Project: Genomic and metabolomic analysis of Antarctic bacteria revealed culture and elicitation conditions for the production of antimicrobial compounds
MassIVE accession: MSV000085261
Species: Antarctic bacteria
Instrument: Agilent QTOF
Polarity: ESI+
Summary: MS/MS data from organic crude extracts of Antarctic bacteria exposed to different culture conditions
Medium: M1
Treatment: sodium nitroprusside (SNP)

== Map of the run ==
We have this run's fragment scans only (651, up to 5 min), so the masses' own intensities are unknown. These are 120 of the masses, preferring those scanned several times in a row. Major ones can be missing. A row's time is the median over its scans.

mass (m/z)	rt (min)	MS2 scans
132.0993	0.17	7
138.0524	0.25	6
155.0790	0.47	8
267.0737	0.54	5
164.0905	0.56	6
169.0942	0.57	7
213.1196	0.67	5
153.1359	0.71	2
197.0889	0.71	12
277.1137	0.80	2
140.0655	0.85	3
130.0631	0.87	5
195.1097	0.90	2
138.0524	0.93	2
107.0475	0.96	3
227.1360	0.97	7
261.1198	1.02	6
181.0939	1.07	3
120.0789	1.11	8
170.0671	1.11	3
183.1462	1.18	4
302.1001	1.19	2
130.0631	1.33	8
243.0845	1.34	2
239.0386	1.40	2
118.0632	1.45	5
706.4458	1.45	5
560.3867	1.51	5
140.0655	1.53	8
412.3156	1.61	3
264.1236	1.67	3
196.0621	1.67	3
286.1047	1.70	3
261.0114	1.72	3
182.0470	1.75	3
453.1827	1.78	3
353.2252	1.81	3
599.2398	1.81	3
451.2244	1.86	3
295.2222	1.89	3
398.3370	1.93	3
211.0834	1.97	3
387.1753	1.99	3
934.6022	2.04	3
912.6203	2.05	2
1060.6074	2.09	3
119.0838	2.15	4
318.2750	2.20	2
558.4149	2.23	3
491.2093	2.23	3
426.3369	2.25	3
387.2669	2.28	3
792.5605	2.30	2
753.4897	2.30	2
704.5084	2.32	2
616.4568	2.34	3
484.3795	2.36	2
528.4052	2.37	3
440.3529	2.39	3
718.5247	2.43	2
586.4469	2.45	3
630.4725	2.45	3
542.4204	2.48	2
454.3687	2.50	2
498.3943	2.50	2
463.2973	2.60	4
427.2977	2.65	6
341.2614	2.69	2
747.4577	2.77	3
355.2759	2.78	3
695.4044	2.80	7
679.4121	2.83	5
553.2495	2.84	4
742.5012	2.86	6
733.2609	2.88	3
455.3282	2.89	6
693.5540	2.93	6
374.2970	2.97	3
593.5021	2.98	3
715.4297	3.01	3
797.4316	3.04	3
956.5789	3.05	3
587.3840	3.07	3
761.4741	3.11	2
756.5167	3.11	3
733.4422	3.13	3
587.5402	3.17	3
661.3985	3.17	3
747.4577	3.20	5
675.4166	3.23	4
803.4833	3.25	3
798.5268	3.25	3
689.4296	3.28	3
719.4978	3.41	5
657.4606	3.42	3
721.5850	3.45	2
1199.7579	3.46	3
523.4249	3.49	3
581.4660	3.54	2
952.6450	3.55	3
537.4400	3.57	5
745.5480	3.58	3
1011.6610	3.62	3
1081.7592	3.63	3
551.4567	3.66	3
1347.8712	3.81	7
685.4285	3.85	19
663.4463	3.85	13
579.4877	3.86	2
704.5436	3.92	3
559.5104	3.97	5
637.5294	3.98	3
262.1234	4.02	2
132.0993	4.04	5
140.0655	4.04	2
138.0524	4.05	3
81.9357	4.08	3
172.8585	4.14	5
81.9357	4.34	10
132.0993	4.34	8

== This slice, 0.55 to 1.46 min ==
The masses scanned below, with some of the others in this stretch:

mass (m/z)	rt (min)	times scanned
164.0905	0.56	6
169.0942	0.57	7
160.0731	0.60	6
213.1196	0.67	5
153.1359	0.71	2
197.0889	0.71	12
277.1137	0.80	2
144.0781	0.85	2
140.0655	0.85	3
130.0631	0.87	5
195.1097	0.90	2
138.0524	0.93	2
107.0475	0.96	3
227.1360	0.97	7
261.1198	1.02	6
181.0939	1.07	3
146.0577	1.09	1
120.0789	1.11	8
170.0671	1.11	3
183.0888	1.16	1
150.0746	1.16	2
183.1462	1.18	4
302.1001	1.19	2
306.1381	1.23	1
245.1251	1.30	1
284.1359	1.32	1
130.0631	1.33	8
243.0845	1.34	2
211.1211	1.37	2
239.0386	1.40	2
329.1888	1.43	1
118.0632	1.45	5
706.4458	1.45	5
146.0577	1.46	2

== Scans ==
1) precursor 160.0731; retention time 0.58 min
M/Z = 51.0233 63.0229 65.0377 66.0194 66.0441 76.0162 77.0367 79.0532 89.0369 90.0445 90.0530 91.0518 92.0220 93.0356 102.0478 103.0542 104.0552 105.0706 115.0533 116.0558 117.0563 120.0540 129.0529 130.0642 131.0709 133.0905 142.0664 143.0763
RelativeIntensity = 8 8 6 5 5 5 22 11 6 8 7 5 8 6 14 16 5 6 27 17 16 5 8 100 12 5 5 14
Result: Ion C10H10NO+, likely [M+H]+ of C10H9NO; structure open.
Fragment ions: 51.0233 = C4H3+; 63.0229 = C5H3+; 65.0377 = C5H5+; 77.0367 = C6H5+; 79.0532 = C6H7+; 89.0369 = C7H5+; 103.0542 = C8H7+; 105.0706 = C8H9+; 115.0533 = C9H7+; 130.0642 = C9H8N+

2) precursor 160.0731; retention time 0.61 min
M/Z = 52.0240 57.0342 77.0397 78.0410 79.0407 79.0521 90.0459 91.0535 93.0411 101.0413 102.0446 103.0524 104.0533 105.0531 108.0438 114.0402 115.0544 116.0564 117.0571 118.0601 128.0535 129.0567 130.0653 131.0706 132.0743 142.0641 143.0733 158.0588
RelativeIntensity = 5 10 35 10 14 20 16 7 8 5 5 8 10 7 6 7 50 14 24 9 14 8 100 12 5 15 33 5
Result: Ion C10H10NO+, likely [M+H]+ of C10H9NO; structure open.
Fragment ions: 57.0342 = C3H5O+; 77.0397 = C6H5+; 91.0535 = C7H7+; 103.0524 = C8H7+; 108.0438 = C6H6NO+; 115.0544 = C9H7+; 130.0653 = C9H8N+; 142.0641 = C10H8N+

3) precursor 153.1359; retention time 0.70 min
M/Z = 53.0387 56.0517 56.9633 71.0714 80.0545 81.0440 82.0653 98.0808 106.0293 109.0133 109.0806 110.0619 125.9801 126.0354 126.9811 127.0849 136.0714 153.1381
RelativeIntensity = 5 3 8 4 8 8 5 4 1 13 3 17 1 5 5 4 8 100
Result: No annotation.

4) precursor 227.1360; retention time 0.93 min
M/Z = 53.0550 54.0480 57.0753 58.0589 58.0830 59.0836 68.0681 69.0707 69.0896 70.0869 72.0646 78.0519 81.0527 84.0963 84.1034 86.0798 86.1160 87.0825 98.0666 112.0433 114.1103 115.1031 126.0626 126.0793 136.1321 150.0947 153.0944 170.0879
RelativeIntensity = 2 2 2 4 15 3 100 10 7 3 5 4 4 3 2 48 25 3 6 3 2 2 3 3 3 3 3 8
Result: Ion formula probably C11H19N2O3+. This scan alone may not settle the call. Much of the strong signal is not assigned to this ion.

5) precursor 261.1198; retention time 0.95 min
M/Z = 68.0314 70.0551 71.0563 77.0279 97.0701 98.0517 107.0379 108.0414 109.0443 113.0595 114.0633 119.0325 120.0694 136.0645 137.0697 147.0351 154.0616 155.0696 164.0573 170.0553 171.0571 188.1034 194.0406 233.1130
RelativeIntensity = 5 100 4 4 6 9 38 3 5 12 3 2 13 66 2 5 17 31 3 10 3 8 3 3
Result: Composition C14H17N2O3+; not identified further. This scan alone may not settle the call.

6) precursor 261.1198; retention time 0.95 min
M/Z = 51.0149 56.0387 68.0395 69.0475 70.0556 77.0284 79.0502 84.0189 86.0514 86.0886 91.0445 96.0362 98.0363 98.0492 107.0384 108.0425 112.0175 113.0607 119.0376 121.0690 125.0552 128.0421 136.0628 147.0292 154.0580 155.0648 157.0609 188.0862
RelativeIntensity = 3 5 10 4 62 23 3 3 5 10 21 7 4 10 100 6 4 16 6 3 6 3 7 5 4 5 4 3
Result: Composition C14H17N2O3+; not identified further. This scan alone may not settle the call. Much of the strong signal is not assigned to this ion.

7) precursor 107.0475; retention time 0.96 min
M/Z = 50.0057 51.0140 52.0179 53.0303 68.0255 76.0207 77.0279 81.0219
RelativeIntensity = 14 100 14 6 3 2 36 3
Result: Ion formula probably C7H7O+. Much of the strong signal is not assigned to this ion.

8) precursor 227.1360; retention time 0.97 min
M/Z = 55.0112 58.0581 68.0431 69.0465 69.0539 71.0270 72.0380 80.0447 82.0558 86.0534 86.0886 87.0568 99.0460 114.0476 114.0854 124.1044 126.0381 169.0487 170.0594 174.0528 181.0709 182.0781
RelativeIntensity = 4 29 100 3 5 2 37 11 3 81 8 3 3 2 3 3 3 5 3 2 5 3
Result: Ion formula probably C11H19N2O3+. This scan alone may not settle the call. Much of the strong signal is not assigned to this ion.

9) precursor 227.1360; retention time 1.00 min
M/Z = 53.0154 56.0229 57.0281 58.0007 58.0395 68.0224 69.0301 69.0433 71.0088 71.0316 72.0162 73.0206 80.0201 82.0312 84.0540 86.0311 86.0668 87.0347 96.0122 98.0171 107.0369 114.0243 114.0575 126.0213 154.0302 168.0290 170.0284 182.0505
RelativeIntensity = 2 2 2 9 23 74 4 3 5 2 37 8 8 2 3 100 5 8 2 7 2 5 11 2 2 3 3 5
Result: Ion formula probably C11H19N2O3+. This scan alone may not settle the call. Much of the strong signal is not assigned to this ion.

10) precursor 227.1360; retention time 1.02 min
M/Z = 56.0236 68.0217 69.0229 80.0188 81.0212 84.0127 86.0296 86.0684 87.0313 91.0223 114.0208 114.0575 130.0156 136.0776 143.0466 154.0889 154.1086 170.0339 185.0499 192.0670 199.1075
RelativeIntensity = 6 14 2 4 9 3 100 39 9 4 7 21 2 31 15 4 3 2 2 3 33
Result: Ion formula probably C11H19N2O3+. This scan alone may not settle the call. Much of the strong signal is not assigned to this ion.

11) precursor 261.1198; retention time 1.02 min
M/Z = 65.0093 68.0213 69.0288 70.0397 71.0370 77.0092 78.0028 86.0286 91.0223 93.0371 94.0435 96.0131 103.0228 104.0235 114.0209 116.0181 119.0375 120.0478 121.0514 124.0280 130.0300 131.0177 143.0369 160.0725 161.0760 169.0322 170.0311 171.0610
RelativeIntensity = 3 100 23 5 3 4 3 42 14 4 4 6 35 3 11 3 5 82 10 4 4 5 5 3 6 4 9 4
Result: Composition C14H17N2O3+; not identified further. This scan alone may not settle the call. Much of the strong signal is not assigned to this ion.

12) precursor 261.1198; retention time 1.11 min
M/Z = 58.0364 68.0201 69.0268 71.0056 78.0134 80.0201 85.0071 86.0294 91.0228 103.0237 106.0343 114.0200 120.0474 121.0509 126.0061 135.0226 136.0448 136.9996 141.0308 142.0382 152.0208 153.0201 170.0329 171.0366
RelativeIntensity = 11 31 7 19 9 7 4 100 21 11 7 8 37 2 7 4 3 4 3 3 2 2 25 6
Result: Composition C14H17N2O3+; not identified further. This scan alone may not settle the call. Much of the strong signal is not assigned to this ion.

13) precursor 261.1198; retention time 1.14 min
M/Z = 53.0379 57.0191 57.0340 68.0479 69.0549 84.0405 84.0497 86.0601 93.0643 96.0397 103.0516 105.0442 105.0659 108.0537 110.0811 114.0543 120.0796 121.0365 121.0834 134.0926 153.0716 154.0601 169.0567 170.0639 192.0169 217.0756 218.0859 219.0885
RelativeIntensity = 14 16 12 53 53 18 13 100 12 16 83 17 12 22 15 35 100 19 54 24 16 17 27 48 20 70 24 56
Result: Composition C14H17N2O3+; not identified further. This scan alone may not settle the call.

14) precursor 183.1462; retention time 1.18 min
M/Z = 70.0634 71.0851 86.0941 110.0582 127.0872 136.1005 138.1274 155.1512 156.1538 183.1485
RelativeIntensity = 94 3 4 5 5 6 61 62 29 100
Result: Ion C10H19N2O+, likely [M+H]+ of C10H18N2O; structure open. Class: Carboxylic acids and derivatives.
Fragment ions: 70.0634 = C4H8N+; 110.0582 = C6H8NO+; 127.0872 = C6H11N2O+; 138.1274 = C9H16N+; 183.1485 = C10H19N2O+ (precursor)

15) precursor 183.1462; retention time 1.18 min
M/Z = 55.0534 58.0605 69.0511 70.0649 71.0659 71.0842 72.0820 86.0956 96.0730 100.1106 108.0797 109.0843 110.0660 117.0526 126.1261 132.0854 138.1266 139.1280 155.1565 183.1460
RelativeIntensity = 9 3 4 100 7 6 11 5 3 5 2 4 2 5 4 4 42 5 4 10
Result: Small ions: 72.0820 C4H10N+, 71.0842 C5H11+.

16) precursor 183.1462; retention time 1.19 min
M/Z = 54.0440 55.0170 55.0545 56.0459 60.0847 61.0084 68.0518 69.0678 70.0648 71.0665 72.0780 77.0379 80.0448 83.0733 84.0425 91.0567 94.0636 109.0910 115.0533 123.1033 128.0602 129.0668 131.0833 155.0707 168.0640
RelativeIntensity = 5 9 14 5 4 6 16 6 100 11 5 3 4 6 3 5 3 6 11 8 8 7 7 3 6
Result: Ion formula probably C10H19N2O+.
Fragment ions: 55.0170 = C3H3O+; 55.0545 = C4H7+; 70.0648 = C4H8N+

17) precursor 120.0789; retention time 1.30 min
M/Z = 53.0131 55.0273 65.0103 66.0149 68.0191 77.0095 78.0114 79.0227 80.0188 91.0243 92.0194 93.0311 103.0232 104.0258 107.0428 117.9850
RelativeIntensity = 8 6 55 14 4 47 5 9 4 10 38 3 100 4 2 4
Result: No annotation.

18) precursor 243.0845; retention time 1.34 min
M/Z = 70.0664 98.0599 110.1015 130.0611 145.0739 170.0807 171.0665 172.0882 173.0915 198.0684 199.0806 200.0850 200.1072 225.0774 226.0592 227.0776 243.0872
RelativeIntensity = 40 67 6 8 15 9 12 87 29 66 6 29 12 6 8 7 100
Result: Ion formula probably C12H11N4O2+.

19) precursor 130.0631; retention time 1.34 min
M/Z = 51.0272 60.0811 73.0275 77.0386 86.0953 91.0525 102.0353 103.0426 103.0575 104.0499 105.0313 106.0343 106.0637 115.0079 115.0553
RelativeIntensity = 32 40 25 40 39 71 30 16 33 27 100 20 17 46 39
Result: Small ions: 77.0386 C6H5+, 73.0275 C3H5O2+.

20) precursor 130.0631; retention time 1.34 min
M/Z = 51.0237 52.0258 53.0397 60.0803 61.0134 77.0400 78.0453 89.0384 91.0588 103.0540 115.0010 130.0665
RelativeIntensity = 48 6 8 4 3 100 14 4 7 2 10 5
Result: Small ions: 53.0397 C4H5+, 51.0237 C4H3+.

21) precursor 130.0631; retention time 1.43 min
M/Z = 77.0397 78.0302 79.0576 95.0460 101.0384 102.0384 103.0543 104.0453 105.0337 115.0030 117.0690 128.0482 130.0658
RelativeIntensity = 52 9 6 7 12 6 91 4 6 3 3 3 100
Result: Small ions: 101.0384 C8H5+.

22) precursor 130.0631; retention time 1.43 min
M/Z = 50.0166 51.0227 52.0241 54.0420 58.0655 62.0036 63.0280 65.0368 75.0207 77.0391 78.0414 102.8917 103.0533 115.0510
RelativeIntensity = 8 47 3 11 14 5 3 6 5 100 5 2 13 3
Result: Mass differences fit HCN to 103.0533. Small ions: 77.0391 C6H5+, 58.0655 C3H8N+.

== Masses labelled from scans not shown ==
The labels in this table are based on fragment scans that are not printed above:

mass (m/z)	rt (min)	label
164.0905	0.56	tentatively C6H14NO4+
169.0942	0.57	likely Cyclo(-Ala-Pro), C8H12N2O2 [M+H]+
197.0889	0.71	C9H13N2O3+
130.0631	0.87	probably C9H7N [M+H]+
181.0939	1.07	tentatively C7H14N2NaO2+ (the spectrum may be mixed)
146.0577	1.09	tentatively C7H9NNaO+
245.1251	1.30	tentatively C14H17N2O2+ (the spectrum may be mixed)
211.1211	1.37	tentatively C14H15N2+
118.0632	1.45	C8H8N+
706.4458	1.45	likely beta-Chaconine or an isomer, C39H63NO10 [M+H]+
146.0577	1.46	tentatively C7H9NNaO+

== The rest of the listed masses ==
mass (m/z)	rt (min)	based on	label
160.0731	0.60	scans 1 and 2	probably C10H9NO [M+H]+
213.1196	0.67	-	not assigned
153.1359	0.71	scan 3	not assigned
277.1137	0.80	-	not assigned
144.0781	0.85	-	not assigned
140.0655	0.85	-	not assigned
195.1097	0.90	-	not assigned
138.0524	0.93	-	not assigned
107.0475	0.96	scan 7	tentatively C7H7O+ (the spectrum may be mixed)
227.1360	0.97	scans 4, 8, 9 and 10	tentatively C11H19N2O3+ (the spectrum may be mixed)
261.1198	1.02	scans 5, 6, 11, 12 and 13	probably C14H17N2O3+
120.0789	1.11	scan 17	not assigned
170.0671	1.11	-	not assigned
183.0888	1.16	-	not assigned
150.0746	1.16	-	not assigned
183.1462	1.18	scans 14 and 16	probably C10H18N2O [M+H]+
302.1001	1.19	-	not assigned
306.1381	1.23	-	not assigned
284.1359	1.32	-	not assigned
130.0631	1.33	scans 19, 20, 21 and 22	not assigned
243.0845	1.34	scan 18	tentatively C12H11N4O2+
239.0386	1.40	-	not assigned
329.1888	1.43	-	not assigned